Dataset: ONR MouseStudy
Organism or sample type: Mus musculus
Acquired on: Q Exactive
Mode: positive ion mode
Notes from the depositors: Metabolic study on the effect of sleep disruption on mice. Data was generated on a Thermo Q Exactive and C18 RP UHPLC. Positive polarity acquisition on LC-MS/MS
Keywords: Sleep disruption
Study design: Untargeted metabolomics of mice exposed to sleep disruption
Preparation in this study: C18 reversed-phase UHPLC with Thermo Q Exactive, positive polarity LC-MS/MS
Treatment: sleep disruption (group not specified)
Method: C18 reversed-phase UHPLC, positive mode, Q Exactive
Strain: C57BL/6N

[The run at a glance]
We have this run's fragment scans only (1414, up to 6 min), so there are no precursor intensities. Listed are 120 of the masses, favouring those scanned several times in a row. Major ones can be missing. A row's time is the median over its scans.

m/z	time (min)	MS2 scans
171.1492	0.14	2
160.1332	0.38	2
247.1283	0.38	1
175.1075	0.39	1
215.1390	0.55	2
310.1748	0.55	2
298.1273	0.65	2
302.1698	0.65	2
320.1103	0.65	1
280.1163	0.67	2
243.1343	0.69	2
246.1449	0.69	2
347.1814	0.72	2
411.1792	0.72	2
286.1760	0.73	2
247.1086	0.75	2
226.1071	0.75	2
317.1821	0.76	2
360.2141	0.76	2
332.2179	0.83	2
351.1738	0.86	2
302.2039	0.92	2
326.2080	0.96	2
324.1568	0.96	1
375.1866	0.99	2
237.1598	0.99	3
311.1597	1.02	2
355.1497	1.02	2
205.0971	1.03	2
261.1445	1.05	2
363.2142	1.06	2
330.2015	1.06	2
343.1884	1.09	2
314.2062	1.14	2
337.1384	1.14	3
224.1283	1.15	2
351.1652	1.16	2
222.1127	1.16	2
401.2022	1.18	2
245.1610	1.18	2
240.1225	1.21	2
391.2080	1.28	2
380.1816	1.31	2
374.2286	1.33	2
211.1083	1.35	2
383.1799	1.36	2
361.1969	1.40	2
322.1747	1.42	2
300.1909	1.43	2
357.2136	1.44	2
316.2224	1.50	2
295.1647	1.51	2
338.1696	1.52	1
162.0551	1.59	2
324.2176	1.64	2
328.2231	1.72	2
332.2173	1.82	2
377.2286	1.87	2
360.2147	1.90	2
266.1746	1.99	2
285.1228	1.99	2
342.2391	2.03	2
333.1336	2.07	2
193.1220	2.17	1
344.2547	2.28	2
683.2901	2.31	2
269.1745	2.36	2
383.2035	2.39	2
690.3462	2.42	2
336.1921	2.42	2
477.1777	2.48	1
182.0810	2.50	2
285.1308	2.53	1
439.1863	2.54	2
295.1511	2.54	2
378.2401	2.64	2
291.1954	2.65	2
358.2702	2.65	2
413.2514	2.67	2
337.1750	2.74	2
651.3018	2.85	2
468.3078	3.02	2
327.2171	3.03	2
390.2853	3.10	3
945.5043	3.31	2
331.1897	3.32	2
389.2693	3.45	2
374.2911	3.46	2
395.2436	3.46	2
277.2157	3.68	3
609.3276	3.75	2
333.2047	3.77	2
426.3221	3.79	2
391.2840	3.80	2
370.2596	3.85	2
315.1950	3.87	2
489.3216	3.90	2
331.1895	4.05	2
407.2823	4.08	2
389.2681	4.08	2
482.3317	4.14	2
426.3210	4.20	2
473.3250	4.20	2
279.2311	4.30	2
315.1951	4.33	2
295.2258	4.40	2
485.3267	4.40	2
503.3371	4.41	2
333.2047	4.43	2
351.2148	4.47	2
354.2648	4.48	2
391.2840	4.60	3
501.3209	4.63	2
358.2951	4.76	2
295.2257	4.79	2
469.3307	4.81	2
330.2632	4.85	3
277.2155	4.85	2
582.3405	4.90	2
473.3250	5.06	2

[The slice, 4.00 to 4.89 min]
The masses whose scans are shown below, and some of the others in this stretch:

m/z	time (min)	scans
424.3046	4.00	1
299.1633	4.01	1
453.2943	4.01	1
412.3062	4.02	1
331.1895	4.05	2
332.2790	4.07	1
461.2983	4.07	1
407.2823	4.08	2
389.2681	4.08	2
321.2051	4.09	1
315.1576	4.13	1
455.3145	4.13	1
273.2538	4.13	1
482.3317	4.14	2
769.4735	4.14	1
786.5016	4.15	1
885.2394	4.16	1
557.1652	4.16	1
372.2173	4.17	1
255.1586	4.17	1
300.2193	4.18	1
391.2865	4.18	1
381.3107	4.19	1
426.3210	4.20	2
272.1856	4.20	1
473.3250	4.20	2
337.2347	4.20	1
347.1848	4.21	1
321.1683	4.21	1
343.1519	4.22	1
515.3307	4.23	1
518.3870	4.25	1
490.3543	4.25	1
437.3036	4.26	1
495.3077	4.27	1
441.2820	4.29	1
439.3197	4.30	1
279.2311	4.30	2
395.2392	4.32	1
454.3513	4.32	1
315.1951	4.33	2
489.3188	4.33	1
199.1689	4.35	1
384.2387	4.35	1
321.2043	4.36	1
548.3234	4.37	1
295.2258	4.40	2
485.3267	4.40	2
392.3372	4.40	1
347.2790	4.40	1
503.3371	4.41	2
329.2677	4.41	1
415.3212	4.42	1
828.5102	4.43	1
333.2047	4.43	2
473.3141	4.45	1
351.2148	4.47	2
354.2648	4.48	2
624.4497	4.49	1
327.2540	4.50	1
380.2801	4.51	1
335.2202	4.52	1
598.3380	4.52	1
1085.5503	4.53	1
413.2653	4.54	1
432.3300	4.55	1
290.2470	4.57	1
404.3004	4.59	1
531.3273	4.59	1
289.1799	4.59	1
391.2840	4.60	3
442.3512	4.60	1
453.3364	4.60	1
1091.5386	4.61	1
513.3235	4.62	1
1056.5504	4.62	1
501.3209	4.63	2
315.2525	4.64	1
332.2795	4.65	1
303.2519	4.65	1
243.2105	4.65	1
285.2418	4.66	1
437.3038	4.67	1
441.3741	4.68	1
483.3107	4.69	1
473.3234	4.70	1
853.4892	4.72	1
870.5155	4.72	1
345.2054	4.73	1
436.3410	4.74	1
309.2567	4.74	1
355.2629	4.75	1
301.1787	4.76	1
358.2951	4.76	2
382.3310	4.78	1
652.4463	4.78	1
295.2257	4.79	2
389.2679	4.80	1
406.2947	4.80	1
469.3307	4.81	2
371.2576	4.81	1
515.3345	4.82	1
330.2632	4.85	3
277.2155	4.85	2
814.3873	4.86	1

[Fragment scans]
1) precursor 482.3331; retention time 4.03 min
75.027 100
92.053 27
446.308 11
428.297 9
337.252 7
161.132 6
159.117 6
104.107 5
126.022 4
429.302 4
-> Tentatively CSCCNC(=O)CCC(C)C1CCC2C3C(O)C(O)C4CC(O)CCC4(C)C3CCC12C (C27H47NO4S, [M+H]+). Likely class: Steroids and steroid derivatives.
Assigned peaks: 75.027: C3H7S+ | 92.053: C3H10NS+ | 104.107: C5H14NO+ | 126.022: C2H8NO3S+ | 159.117: C12H15+ | 161.132: C12H17+ | 337.252: C24H33O+ | 428.297: C27H42NOS+ (loss of 3 H2O) | 446.308: C27H44NO2S+ (loss of 2 H2O)
Chance of each structure for C27H47NO4S [M+H]+: CSCCNC(=O)CCC(C)C1CCC2C3C(O)C(O)C4CC(O)CCC4(C)C3CCC12C, p=0.56 | CSCCNC(=O)CCC(C)C1CCC2C3C(O)CC4CC(O)CCC4(C)C3CC(O)C12C, p=0.17 | other, p=0.27

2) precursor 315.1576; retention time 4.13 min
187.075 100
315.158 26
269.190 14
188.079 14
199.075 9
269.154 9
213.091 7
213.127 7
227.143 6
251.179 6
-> Likely formula C19H22O4 ([M+H]+, ion C19H23O4+).
Assigned peaks: 187.075: C12H11O2+ | 199.075: C13H11O2+ | 213.091: C14H13O2+ | 213.127: C15H17O+ | 227.143: C16H19O+ (loss of C3H4O3) | 269.154: C18H21O2+ (loss of CH2O2) | 315.158: C19H23O4+ (precursor)
Chance of each structure for C19H22O4 [M+H]+: CC(=O)c1ccc2c(c1)C(=O)CC1C(C)(C(=O)O)CCCC21C, p=0.43 | other, p=0.57

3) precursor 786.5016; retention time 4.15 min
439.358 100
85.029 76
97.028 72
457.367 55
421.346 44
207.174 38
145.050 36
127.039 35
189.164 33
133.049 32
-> Likely formula C41H68O13 ([M+NH4]+, ion C41H72NO13+). Likely class: Prenol lipids.
Assigned peaks: 85.029: C4H5O2+ | 97.028: C5H5O2+ | 127.039: C6H7O3+ | 133.049: C5H9O4+ | 145.050: C6H9O4+ | 189.164: C14H21+ | 207.174: C14H23O+ | 421.346: C30H45O+ | 439.358: C30H47O2+ | 457.367: C30H49O3+

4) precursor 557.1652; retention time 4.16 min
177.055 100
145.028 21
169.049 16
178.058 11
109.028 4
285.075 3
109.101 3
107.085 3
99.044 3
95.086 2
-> Composition C28H29O12+; not identified further. Likely class: Cinnamic acids and derivatives.
Assigned peaks: 109.028: C6H5O2+ | 145.028: C9H5O2+ | 169.049: C8H9O4+ | 177.055: C10H9O3+

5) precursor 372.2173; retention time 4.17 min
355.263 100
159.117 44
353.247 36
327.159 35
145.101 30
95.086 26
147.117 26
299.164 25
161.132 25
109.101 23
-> Tentative composition C22H30NO4+. This ion alone may not settle the call.
Assigned peaks: 95.086: C7H11+ | 109.101: C8H13+ | 145.101: C11H13+ | 147.117: C11H15+ | 159.117: C12H15+ | 161.132: C12H17+ | 299.164: C19H23O3+ (loss of C3H7NO) | 327.159: C20H23O4+ (loss of C2H7N)

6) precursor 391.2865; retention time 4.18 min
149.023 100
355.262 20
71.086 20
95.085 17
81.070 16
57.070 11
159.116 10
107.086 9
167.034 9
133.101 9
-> Composition C24H39O4+; not identified further. Likely class: Steroids and steroid derivatives. A better scan would help confirm this.
Assigned peaks: 57.070: C4H9+ | 71.086: C5H11+ | 81.070: C6H9+ | 95.085: C7H11+ | 107.086: C8H11+ | 133.101: C10H13+ | 149.023: C8H5O3+ | 159.116: C12H15+ | 167.034: C8H7O4+ | 355.262: C24H35O2+ (loss of 2 H2O)

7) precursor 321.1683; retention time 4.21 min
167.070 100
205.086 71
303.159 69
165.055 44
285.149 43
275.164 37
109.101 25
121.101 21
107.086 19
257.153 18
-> Composition C18H25O5+; not identified further.
Assigned peaks: 107.086: C8H11+ | 109.101: C8H13+ | 121.101: C9H13+ | 165.055: C9H9O3+ | 167.070: C9H11O3+ | 205.086: C12H13O3+ | 257.153: C17H21O2+ (loss of CH2O2 + H2O) | 275.164: C17H23O3+ (loss of CH2O2) | 285.149: C18H21O3+ (loss of 2 H2O) | 303.159: C18H23O4+ (loss of H2O)

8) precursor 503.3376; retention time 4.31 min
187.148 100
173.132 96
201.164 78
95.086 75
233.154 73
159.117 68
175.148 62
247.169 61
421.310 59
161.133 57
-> C30H46O6, seen as [M+H]+. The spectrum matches ilexgeninA, C(=O)(O)C1(C)C(O)CCC2(C)C1CCC1(C)C2CC=C2C3C(C(=O)O)(CCC(C)C3(C)O)CCC21C (MSI level 2). A positional isomer or stereoisomer could give the same spectrum.
Assigned peaks: 95.086: C7H11+ | 159.117: C12H15+ | 161.133: C12H17+ | 173.132: C13H17+ | 175.148: C13H19+ | 187.148: C14H19+ | 201.164: C15H21+ | 247.169: C16H23O2+ | 421.310: C29H41O2+

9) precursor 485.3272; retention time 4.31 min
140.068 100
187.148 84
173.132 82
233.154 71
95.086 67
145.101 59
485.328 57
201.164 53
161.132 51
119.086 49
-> Appears at about the same time as scan 8, and the two masses fit one molecule, C30H46O6, as [M+H]+ there and [M+H-H2O]+ here. So this ion is probably C30H45O5+.
Assigned peaks: 95.086: C7H11+ | 119.086: C9H11+ | 145.101: C11H13+ | 161.132: C12H17+ | 173.132: C13H17+ | 187.148: C14H19+ | 201.164: C15H21+ | 233.154: C15H21O2+ | 485.328: C30H45O5+ (precursor)

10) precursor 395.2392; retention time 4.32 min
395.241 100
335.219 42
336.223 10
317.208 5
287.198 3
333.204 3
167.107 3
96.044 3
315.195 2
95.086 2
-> Likely formula C20H36O6 ([M+Na]+, ion C20H36NaO6+).
Assigned peaks: 95.086: C7H11+ | 167.107: C10H15O2+ | 287.198: C17H28NaO2+ | 317.208: C18H30NaO3+ (loss of C2H6O3) | 333.204: C18H30NaO4+ (loss of C2H6O2) | 335.219: C18H32NaO4+ (loss of C2H4O2) | 395.241: C20H36NaO6+ (precursor)

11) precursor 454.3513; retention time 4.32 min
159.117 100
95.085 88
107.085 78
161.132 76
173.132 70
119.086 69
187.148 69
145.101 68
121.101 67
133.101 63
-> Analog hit: a known compound | CCC1C(O)C2C(CC(O)C3(C)C(C(C)CC(C)C(=O)O)CCC23)C2(C)CCC(O)CC12 | [M+NH4]+ | delta -14.0157 | -CH2. Ion C26H48NO5+, neutral C26H44O5. The scaffold is a hypothesis.
Assigned peaks: 95.085: C7H11+ | 107.085: C8H11+ | 119.086: C9H11+ | 121.101: C9H13+ | 133.101: C10H13+ | 145.101: C11H13+ | 159.117: C12H15+ | 161.132: C12H17+ | 173.132: C13H17+ | 187.148: C14H19+

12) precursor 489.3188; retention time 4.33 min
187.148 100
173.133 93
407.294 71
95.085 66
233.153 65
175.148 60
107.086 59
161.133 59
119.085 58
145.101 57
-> Level 3: related to the [M+H]+ ion of a known compound, CC1CCC2(C(=O)O)CCC3(C)C(=CCC4C5(C)C(O)C(O)C(O)C(C)(C)C5CCC43C)C2C1(C)O, with -CH4 (-16.0313 Da). That gives C29H44O6 ([M+H]+). Treat the relationship as a lead only.
Assigned peaks: 95.085: C7H11+ | 107.086: C8H11+ | 119.085: C9H11+ | 145.101: C11H13+ | 161.133: C12H17+ | 173.133: C13H17+ | 175.148: C13H19+ | 187.148: C14H19+ | 407.294: C28H39O2+

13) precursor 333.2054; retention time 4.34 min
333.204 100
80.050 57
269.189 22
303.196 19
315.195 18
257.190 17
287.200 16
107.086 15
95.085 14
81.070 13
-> Precursor loses H2O to 315.195, CH2O to 303.196, CH2O2 to 287.200, CH2O2 + H2O to 269.189. By mass alone: 107.086 C8H11+, 95.085 C7H11+, 81.070 C6H9+, 80.050 C5H6N+.

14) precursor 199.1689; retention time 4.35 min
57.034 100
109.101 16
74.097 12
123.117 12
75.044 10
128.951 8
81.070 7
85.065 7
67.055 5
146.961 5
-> Composition C12H23O2+; not identified further.
Assigned peaks: 57.034: C3H5O+ | 67.055: C5H7+ | 75.044: C3H7O2+ | 81.070: C6H9+ | 85.065: C5H9O+ | 109.101: C8H13+ (loss of C4H10O2) | 123.117: C9H15+ (loss of C3H8O2)

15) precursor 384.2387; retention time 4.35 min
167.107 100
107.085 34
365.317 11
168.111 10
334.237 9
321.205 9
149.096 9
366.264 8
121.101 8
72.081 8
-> Composition C20H34NO6+; not identified further.
Assigned peaks: 107.085: C8H11+ | 121.101: C9H13+ | 149.096: C10H13O+ | 167.107: C10H15O2+ | 321.205: C19H29O4+ (loss of CH5NO2)

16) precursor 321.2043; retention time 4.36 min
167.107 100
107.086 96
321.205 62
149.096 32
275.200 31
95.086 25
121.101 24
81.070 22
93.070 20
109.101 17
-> Composition C19H29O4+; not identified further.
Assigned peaks: 81.070: C6H9+ | 93.070: C7H9+ | 95.086: C7H11+ | 107.086: C8H11+ | 109.101: C8H13+ | 121.101: C9H13+ | 149.096: C10H13O+ | 167.107: C10H15O2+ | 275.200: C18H27O2+ (loss of CH2O2) | 321.205: C19H29O4+ (precursor)
Chance of each structure for C19H28O4 [M+H]+: CC1(C(=O)O)CCCC2(C)C3CCC4(O)CC3(CCC12)CC4=O, p=0.15 | other, p=0.85

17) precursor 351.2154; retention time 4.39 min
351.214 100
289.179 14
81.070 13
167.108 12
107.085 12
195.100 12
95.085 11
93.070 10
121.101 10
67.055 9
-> Tentative composition C20H31O5+. A better scan would help confirm this.
Assigned peaks: 67.055: C5H7+ | 81.070: C6H9+ | 93.070: C7H9+ | 95.085: C7H11+ | 107.085: C8H11+ | 121.101: C9H13+ | 167.108: C10H15O2+ | 289.179: C18H25O3+ (loss of C2H6O2) | 351.214: C20H31O5+ (precursor)

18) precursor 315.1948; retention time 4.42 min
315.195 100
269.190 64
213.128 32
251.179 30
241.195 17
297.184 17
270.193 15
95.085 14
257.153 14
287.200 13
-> Level 3: related to the [M+H-H2O]+ ion of 7-hydroxy-1,4a-dimethyl-9-oxo-7-propan-2-yl-2,3,4,4b,5,6,10,10a-octahydrophenanthrene-1-carboxylic acid, CC(C)C1(O)C=C2C(=O)CC3C(C)(C(=O)O)CCCC3(C)C2CC1, with -H2 (-2.0157 Da). Ion formula C20H27O3+. The scaffold is a hypothesis.
Assigned peaks: 95.085: C7H11+ | 213.128: C15H17O+ | 241.195: C18H25+ (loss of C2H2O3) | 251.179: C19H23+ (loss of CH2O2 + H2O) | 269.190: C19H25O+ (loss of CH2O2) | 297.184: C20H25O2+ (loss of H2O) | 315.195: C20H27O3+ (precursor)

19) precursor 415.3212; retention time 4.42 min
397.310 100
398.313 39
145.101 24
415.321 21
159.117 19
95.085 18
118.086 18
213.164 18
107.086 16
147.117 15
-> Likely trihydroxycholestanoic acid, CC(CCCC(C)C1CCC2C3C(O)CC4CC(O)CCC4(C)C3CC(O)C12C)C(=O)O or a close isomer (C27H46O5, [M+H-2H2O]+). Likely class: Steroids and steroid derivatives.
Assigned peaks: 95.085: C7H11+ | 107.086: C8H11+ | 145.101: C11H13+ | 147.117: C11H15+ | 159.117: C12H15+ | 213.164: C16H21+ | 397.310: C27H41O2+ (loss of H2O) | 415.321: C27H43O3+ (precursor)
Chance of each structure for C27H46O5 [M+H-2H2O]+: trihydroxycholestanoic acid, CC(CCCC(C)C1CCC2C3C(O)CC4CC(O)CCC4(C)C3CC(O)C12C)C(=O)O, p=0.21 | CC(CCCC(C)C1CC(O)C2C3C(O)CC4CC(O)CCC4(C)C3CCC12C)C(=O)O, p=0.06 | CCC1C(O)C2C(CC(O)C3(C)C(C(C)CC(C)C(=O)O)CCC23)C2(C)CCC(O)CC12, p=0.04 | other, p=0.69

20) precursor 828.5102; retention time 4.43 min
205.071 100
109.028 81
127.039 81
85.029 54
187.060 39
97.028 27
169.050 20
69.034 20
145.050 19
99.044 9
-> Likely formula C43H70O14 ([M+NH4]+, ion C43H74NO14+).
Assigned peaks: 69.034: C4H5O+ | 85.029: C4H5O2+ | 97.028: C5H5O2+ | 99.044: C5H7O2+ | 109.028: C6H5O2+ | 127.039: C6H7O3+ | 145.050: C6H9O4+ | 169.050: C8H9O4+ | 187.060: C8H11O5+ | 205.071: C8H13O6+

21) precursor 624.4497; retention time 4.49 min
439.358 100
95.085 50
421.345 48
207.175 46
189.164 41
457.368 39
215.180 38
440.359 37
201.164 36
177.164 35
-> Likely formula C35H58O8 ([M+NH4]+, ion C35H62NO8+).
Assigned peaks: 95.085: C7H11+ | 177.164: C13H21+ | 189.164: C14H21+ | 201.164: C15H21+ | 207.175: C14H23O+ | 215.180: C16H23+ | 457.368: C30H49O3+
Chance of each structure for C35H58O8 [M+NH4]+: CC1(C)CC2C3=CCC4C5(C)CCC(O)C(C)(CO)C5CCC4(C)C3(C)CCC2(C)C(OC2OCC(O)C(O)C2O)C1O, p=0.13 | CC1(C)CC2C3=CCC4C5(C)CCC(O)C(C)(CO)C5CCC4(C)C3(C)CCC2(C)C(O)C1OC1OCC(O)C(O)C1O, p=0.05 | other, p=0.82

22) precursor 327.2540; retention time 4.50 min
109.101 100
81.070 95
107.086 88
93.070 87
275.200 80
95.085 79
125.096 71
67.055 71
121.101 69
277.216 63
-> Likely formula C19H34O4 ([M+H]+, ion C19H35O4+).
Assigned peaks: 67.055: C5H7+ | 81.070: C6H9+ | 93.070: C7H9+ | 95.085: C7H11+ | 107.086: C8H11+ | 109.101: C8H13+ | 121.101: C9H13+ | 125.096: C8H13O+ | 275.200: C18H27O2+ | 277.216: C18H29O2+

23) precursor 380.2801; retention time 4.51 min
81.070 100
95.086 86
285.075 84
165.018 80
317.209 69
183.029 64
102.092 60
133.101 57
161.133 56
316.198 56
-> Composition C22H38NO4+; not identified further.
Assigned peaks: 81.070: C6H9+ | 95.086: C7H11+ | 133.101: C10H13+ | 161.133: C12H17+ | 165.018: C8H5O4+

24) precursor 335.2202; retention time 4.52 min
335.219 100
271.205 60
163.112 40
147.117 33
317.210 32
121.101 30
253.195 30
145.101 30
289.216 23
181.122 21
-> Level 3: C20H30O4 | [M+H]+ | C=CC1(C)CC(O)C2(CCC3C(C)(C(=O)O)CCCC3(C)C2=O)C1 or isomer. Compound class: Organic oxygen compounds / Organooxygen compounds.
Assigned peaks: 121.101: C9H13+ | 145.101: C11H13+ | 147.117: C11H15+ | 163.112: C11H15O+ | 253.195: C19H25+ | 271.205: C19H27O+ (loss of CH2O2 + H2O) | 289.216: C19H29O2+ (loss of CH2O2) | 317.210: C20H29O3+ (loss of H2O) | 335.219: C20H31O4+ (precursor)

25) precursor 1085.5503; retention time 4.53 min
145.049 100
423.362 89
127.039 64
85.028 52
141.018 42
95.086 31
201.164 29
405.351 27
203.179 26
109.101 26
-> Composition C54H85O22+; not identified further.
Assigned peaks: 85.028: C4H5O2+ | 95.086: C7H11+ | 109.101: C8H13+ | 127.039: C6H7O3+ | 141.018: C6H5O4+ | 145.049: C6H9O4+ | 201.164: C15H21+ | 203.179: C15H23+ | 405.351: C30H45+ | 423.362: C30H47O+

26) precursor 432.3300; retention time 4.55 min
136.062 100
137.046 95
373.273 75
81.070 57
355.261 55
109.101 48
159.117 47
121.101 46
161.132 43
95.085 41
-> By mass alone: 161.132 C12H17+, 159.117 C12H15+, 121.101 C9H13+, 109.101 C8H13+, 95.085 C7H11+, 81.070 C6H9+.

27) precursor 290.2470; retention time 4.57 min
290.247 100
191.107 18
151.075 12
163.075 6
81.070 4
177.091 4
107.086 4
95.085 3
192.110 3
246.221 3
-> By mass alone: 107.086 C8H11+, 95.085 C7H11+, 81.070 C6H9+.

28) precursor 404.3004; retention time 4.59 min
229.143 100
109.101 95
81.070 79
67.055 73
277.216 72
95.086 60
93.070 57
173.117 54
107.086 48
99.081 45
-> Likely formula C21H38O6 ([M+NH4]+, ion C21H42NO6+).
Assigned peaks: 67.055: C5H7+ | 81.070: C6H9+ | 93.070: C7H9+ | 95.086: C7H11+ | 99.081: C6H11O+ | 107.086: C8H11+ | 109.101: C8H13+ | 173.117: C9H17O3+ | 229.143: C12H21O4+ | 277.216: C18H29O2+

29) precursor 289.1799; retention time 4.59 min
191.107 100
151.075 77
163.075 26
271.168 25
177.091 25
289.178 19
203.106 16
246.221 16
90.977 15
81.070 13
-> Composition C18H25O3+; not identified further.
Assigned peaks: 81.070: C6H9+ | 151.075: C9H11O2+ | 163.075: C10H11O2+ | 177.091: C11H13O2+ | 191.107: C12H15O2+ (loss of C6H10O) | 203.106: C13H15O2+ (loss of C5H10O) | 271.168: C18H23O2+ (loss of H2O) | 289.178: C18H25O3+ (precursor)

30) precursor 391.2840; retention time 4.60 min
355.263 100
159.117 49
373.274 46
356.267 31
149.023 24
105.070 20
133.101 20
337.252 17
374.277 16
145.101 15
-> Likely cholic acid, CC(CCC(=O)O)C1CCC2C3C(O)CC4CC(O)CCC4(C)C3CC(O)C12C or a close isomer (C24H40O5, [M+H-H2O]+).
Assigned peaks: 105.070: C8H9+ | 133.101: C10H13+ | 145.101: C11H13+ | 149.023: C8H5O3+ | 159.117: C12H15+ | 337.252: C24H33O+ (loss of 3 H2O) | 355.263: C24H35O2+ (loss of 2 H2O) | 373.274: C24H37O3+ (loss of H2O)
Chance of each structure: cholic acid, CC(CCC(=O)O)C1CCC2C3C(O)CC4CC(O)CCC4(C)C3CC(O)C12C as [M+H-H2O]+, p=0.35 | CC(CCC(=O)O)C1CCC2C3CCC4CC(O)CCC4(C)C34OC4CC12C as [M+H]+, p=0.04 | 3beta-Hydroxy-11-oxo-5beta-cholan-24-oic Acid, CC(CCC(=O)O)C1CCC2C3CCC4CC(O)CCC4(C)C3C(=O)CC12C as [M+H]+, p=0.04 | CC(CCC(=O)O)C1CCC2C3C(O)CC4CC(O)CCC4(C)C3C(O)CC12C as [M+H-H2O]+, p=0.04 | 3alpha,12alpha,15alpha-Trihydroxy-5beta-cholan-24-oic Acid, CC(CCC(=O)O)C1CC(O)C2C3CCC4CC(O)CCC4(C)C3CC(O)C12C as [M+H-H2O]+, p=0.04 | other, p=0.49

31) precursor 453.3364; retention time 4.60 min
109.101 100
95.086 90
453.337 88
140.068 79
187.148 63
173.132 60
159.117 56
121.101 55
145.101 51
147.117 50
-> Composition C30H45O3+; not identified further.
Assigned peaks: 95.086: C7H11+ | 109.101: C8H13+ | 121.101: C9H13+ | 145.101: C11H13+ | 147.117: C11H15+ | 159.117: C12H15+ | 173.132: C13H17+ | 187.148: C14H19+ | 453.337: C30H45O3+ (precursor)

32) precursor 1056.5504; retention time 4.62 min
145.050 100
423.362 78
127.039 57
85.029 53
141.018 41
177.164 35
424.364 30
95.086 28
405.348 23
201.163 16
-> By mass alone: 95.086 C7H11+, 85.029 C4H5O2+.

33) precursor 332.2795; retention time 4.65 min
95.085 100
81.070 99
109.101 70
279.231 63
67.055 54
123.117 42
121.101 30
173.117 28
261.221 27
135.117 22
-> Likely formula C18H34O4 ([M+NH4]+, ion C18H38NO4+).
Assigned peaks: 67.055: C5H7+ | 81.070: C6H9+ | 95.085: C7H11+ | 109.101: C8H13+ | 121.101: C9H13+ | 123.117: C9H15+ | 135.117: C10H15+ | 173.117: C9H17O3+ | 261.221: C18H29O+ | 279.231: C18H31O2+ (loss of 2 H2O + NH3)

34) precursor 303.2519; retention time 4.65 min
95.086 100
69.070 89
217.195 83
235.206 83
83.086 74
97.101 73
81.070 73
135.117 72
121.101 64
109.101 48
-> Likely formula C17H34O4 ([M+H]+, ion C17H35O4+). Likely class: Fatty Acyls.
Assigned peaks: 69.070: C5H9+ | 81.070: C6H9+ | 83.086: C6H11+ | 95.086: C7H11+ | 97.101: C7H13+ | 109.101: C8H13+ | 121.101: C9H13+ | 135.117: C10H15+ | 217.195: C16H25+ | 235.206: C16H27O+
Chance of each structure for C17H34O4 [M+H]+: methyl 10,16-dihydroxyhexadecanoate, COC(=O)CCCCCCCCC(O)CCCCCCO, p=0.28 | methyl 9,16-dihydroxyhexadecanoate, COC(=O)CCCCCCCC(O)CCCCCCCO, p=0.14 | methyl 7,16-dihydroxyhexadecanoate, COC(=O)CCCCCC(O)CCCCCCCCCO, p=0.04 | methyl 8,16-dihydroxyhexadecanoate, COC(=O)CCCCCCC(O)CCCCCCCCO, p=0.03 | other, p=0.51

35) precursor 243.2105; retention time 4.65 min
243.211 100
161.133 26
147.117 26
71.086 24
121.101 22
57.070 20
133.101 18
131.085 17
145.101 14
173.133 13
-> Composition C18H27+; not identified further.
Assigned peaks: 57.070: C4H9+ | 71.086: C5H11+ | 121.101: C9H13+ | 131.085: C10H11+ | 133.101: C10H13+ | 145.101: C11H13+ (loss of C7H14) | 147.117: C11H15+ (loss of C7H12) | 161.133: C12H17+ (loss of C6H10) | 173.133: C13H17+ (loss of C5H10) | 243.211: C18H27+ (precursor)

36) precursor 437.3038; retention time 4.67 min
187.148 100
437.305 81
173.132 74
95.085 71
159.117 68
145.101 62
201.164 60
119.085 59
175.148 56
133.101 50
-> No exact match. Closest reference: enoxolone, CC1(C(=O)O)CCC2(C)CCC3(C)C(=CC(=O)C4C5(C)CCC(O)C(C)(C)C5CCC43C)C2C1 ([M+H-H2O]+ 453.3363), shifted by -16.0313 (-CH4). That gives C29H41O3+. Treat the relationship as a lead only.
Assigned peaks: 95.085: C7H11+ | 119.085: C9H11+ | 133.101: C10H13+ | 145.101: C11H13+ | 159.117: C12H15+ | 173.132: C13H17+ | 175.148: C13H19+ | 187.148: C14H19+ | 201.164: C15H21+ | 437.305: C29H41O3+ (precursor)

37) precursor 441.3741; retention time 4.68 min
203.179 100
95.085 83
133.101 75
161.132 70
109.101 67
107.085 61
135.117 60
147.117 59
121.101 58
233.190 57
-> Composition C30H49O2+; not identified further. Likely class: Prenol lipids.
Assigned peaks: 95.085: C7H11+ | 107.085: C8H11+ | 109.101: C8H13+ | 121.101: C9H13+ | 133.101: C10H13+ | 135.117: C10H15+ | 147.117: C11H15+ | 161.132: C12H17+ | 203.179: C15H23+ | 233.190: C16H25O+

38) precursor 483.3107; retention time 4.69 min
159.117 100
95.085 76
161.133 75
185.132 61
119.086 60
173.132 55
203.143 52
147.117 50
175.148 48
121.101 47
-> Composition C30H43O5+; not identified further.
Assigned peaks: 95.085: C7H11+ | 119.086: C9H11+ | 121.101: C9H13+ | 147.117: C11H15+ | 159.117: C12H15+ | 161.133: C12H17+ | 173.132: C13H17+ | 175.148: C13H19+ | 185.132: C14H17+ | 203.143: C14H19O+

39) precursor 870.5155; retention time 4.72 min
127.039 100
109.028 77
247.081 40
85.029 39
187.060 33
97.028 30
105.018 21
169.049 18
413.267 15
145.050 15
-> Likely formula C45H72O15 ([M+NH4]+, ion C45H76NO15+). A better scan would help confirm this.
Assigned peaks: 85.029: C4H5O2+ | 97.028: C5H5O2+ | 105.018: C3H5O4+ | 109.028: C6H5O2+ | 127.039: C6H7O3+ | 145.050: C6H9O4+ | 169.049: C8H9O4+ | 187.060: C8H11O5+ | 247.081: C10H15O7+ | 413.267: C26H37O4+

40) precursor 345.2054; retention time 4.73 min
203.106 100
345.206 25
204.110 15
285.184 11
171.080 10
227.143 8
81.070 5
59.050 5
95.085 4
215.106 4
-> Likely formula C21H28O4 ([M+H]+, ion C21H29O4+).
Assigned peaks: 59.050: C3H7O+ | 81.070: C6H9+ | 95.085: C7H11+ | 171.080: C12H11O+ | 203.106: C13H15O2+ | 227.143: C16H19O+ | 285.184: C19H25O2+ (loss of C2H4O2) | 345.206: C21H29O4+ (precursor)
Chance of each structure for C21H28O4 [M+H]+: Methyl 15-hydroxy-7-oxodehydroabietate, COC(=O)C1(C)CCCC2(C)c3ccc(C(C)(C)O)cc3C(=O)CC12, p=0.38 | COC(=O)C1(C)CCCC2(C)c3cc(OC)c(C(C)=O)cc3CCC12, p=0.27 | COC(=O)C1(C)CCCC2(C)c3cc(O)c(C(C)C)cc3C(=O)CC12, p=0.05 | other, p=0.30

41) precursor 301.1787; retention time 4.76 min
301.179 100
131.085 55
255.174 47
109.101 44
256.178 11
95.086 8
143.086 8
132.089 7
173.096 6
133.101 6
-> Composition C19H25O3+; not identified further. Likely class: Prenol lipids.
Assigned peaks: 95.086: C7H11+ | 109.101: C8H13+ | 131.085: C10H11+ | 133.101: C10H13+ | 143.086: C11H11+ | 173.096: C12H13O+ | 255.174: C18H23O+ (loss of CH2O2) | 301.179: C19H25O3+ (precursor)

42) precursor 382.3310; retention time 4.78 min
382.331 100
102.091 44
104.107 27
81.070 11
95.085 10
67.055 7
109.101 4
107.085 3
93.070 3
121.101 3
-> Composition C23H44NO3+; not identified further. Likely class: Fatty Acyls.
Assigned peaks: 67.055: C5H7+ | 81.070: C6H9+ | 93.070: C7H9+ | 95.085: C7H11+ | 102.091: C5H12NO+ | 104.107: C5H14NO+ | 107.085: C8H11+ | 109.101: C8H13+ | 121.101: C9H13+ | 382.331: C23H44NO3+ (precursor)

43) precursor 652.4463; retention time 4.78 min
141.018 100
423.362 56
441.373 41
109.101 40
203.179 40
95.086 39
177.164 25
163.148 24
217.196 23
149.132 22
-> Likely formula C36H58O9 ([M+NH4]+, ion C36H62NO9+).
Assigned peaks: 95.086: C7H11+ | 109.101: C8H13+ | 141.018: C6H5O4+ | 149.132: C11H17+ | 163.148: C12H19+ | 177.164: C13H21+ | 203.179: C15H23+ | 217.196: C16H25+ | 423.362: C30H47O+ | 441.373: C30H49O2+

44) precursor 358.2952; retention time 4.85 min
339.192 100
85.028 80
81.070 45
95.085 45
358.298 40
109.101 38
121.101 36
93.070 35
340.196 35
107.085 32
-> Composition C20H40NO4+; not identified further. A better scan would help confirm this.
Assigned peaks: 81.070: C6H9+ | 85.028: C4H5O2+ | 93.070: C7H9+ | 95.085: C7H11+ | 107.085: C8H11+ | 109.101: C8H13+ | 121.101: C9H13+ | 358.298: C20H40NO4+ (precursor)

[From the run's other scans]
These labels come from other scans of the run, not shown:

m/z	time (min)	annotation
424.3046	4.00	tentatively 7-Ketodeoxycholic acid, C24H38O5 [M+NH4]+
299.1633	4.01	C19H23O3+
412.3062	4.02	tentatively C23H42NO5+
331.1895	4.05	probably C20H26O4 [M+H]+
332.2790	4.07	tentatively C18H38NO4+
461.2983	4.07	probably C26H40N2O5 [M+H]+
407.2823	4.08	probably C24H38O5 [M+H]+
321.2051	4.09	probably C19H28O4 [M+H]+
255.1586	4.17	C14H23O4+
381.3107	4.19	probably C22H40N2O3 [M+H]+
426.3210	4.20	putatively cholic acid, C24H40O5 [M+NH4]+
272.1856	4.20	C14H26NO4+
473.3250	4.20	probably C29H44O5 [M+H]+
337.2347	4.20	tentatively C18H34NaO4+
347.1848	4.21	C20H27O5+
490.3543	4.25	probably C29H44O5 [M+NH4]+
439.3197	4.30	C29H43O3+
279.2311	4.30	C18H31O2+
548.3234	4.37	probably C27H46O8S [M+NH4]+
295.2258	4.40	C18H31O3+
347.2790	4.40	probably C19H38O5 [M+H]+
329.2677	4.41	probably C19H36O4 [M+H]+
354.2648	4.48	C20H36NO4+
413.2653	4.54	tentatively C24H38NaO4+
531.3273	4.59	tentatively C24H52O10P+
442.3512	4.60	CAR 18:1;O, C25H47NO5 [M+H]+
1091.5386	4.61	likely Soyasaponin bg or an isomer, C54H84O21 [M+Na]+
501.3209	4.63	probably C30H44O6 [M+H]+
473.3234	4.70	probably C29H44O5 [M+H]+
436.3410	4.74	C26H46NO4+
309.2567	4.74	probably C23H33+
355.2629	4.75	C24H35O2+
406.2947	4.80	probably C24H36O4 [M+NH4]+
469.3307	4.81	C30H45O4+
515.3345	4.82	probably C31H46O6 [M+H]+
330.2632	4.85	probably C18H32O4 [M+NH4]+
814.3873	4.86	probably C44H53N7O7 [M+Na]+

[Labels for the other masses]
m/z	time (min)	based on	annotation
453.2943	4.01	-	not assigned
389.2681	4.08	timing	probably [M+H-H2O]+ of the molecule that gives 424.3046 (tentatively 7-Ketodeoxycholic acid)
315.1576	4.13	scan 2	probably C19H22O4 [M+H]+
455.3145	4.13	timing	probably [M+H-H2O]+ of the molecule that gives 473.3250 (C29H44O5)
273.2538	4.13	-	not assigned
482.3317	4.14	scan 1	tentatively CSCCNC(=O)CCC(C)C1CCC2C3C(O)C(O)C4CC(O)CCC4(C)C3CCC12C, C27H47NO4S [M+H]+
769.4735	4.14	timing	probably [M+H]+ of the molecule that gives 786.5016 (C41H68O13)
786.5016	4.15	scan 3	probably C41H68O13 [M+NH4]+
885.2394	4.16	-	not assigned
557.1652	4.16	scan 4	C28H29O12+
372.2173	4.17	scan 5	tentatively C22H30NO4+
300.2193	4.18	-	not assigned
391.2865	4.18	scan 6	probably C24H39O4+
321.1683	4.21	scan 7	C18H25O5+
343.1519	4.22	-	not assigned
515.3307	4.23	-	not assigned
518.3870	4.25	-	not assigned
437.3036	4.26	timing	probably [M+H-2H2O]+ of the molecule that gives 473.3250 (C29H44O5)
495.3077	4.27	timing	probably [M+Na]+ of the molecule that gives 473.3250 (C29H44O5)
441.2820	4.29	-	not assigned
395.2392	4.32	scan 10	probably C20H36O6 [M+Na]+
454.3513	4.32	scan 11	probably C26H44O5 [M+NH4]+
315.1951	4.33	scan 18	C20H27O3+
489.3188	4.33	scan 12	probably C29H44O6 [M+H]+
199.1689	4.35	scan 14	C12H23O2+
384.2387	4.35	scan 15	C20H34NO6+
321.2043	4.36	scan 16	C19H29O4+
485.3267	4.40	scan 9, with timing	probably [M+H-H2O]+ of the molecule that gives 503.3371 (putatively ilexgeninA)
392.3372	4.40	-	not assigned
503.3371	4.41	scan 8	putatively ilexgeninA, C30H46O6 [M+H]+
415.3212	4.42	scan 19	likely trihydroxycholestanoic acid or an isomer, C27H46O5 [M+H-2H2O]+
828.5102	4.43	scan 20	probably C43H70O14 [M+NH4]+
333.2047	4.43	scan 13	not assigned
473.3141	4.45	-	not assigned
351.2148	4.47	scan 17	tentatively C20H31O5+
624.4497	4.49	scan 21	probably C35H58O8 [M+NH4]+
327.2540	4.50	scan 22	probably C19H34O4 [M+H]+
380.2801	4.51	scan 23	C22H38NO4+
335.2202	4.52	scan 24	tentatively C=CC1(C)CC(O)C2(CCC3C(C)(C(=O)O)CCCC3(C)C2=O)C1 or an isomer, C20H30O4 [M+H]+
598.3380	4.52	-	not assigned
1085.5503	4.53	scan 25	C54H85O22+
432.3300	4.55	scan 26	not assigned
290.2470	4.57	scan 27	not assigned
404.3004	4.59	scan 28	probably C21H38O6 [M+NH4]+
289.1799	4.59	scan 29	C18H25O3+
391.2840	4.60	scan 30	likely cholic acid or an isomer, C24H40O5 [M+H-H2O]+
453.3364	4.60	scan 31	C30H45O3+
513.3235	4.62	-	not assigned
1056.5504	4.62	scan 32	not assigned
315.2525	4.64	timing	probably [M+H]+ of the molecule that gives 332.2795 (C18H34O4)
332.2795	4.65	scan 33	probably C18H34O4 [M+NH4]+
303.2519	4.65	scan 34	probably C17H34O4 [M+H]+
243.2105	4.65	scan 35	C18H27+
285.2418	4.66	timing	probably [M+H-H2O]+ of the molecule that gives 303.2519 (C17H34O4)
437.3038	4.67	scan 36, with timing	probably [M+H-2H2O]+ of the molecule that gives 473.3234 (C29H44O5)
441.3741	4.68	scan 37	C30H49O2+
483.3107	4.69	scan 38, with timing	probably [M+H-H2O]+ of the molecule that gives 501.3209 (C30H44O6)
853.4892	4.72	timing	probably [M+H]+ of the molecule that gives 870.5155 (C45H72O15)
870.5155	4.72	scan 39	probably C45H72O15 [M+NH4]+
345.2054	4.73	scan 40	probably C21H28O4 [M+H]+
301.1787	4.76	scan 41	C19H25O3+
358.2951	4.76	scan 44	probably C20H40NO4+
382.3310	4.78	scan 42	C23H44NO3+
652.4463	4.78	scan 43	probably C36H58O9 [M+NH4]+
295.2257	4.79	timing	probably [M+H-H2O]+ of the molecule that gives 330.2632 (C18H32O4)
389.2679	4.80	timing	probably [M+H]+ of the molecule that gives 406.2947 (C24H36O4)
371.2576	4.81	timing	probably [M+H-H2O]+ of the molecule that gives 406.2947 (C24H36O4)
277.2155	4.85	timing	probably [M+H-2H2O]+ of the molecule that gives 330.2632 (C18H32O4)

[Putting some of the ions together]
- At 4.00 min, 2 masses probably come from one molecule, tentatively 7-Ketodeoxycholic acid (C24H38O5): 424.3046 [M+NH4]+ and 389.2681 [M+H-H2O]+.
- At 4.15 min, 2 masses probably come from one molecule, C41H68O13: 786.5016 [M+NH4]+ and 769.4735 [M+H]+.
- At 4.20 min, 4 masses probably come from one molecule, C29H44O5: 473.3250 [M+H]+, 495.3077 [M+Na]+, 455.3145 [M+H-H2O]+ and 437.3036 [M+H-2H2O]+.
- At 4.41 min, 2 masses probably come from one molecule, putatively ilexgeninA (C30H46O6): 503.3371 [M+H]+ and 485.3267 [M+H-H2O]+.
- At 4.63 min, 2 masses probably come from one molecule, C30H44O6: 501.3209 [M+H]+ and 483.3107 [M+H-H2O]+.
- At 4.65 min, 2 masses probably come from one molecule, C18H34O4: 332.2795 [M+NH4]+ and 315.2525 [M+H]+.
- At 4.65 min, 2 masses probably come from one molecule, C17H34O4: 303.2519 [M+H]+ and 285.2418 [M+H-H2O]+.
- At 4.70 min, 2 masses probably come from one molecule, C29H44O5: 473.3234 [M+H]+ and 437.3038 [M+H-2H2O]+.
- At 4.72 min, 2 masses probably come from one molecule, C45H72O15: 870.5155 [M+NH4]+ and 853.4892 [M+H]+.
- At 4.80 min, 3 masses probably come from one molecule, C24H36O4: 406.2947 [M+NH4]+, 389.2679 [M+H]+ and 371.2576 [M+H-H2O]+.
- At 4.85 min, 3 masses probably come from one molecule, C18H32O4: 330.2632 [M+NH4]+, 295.2257 [M+H-H2O]+ and 277.2155 [M+H-2H2O]+.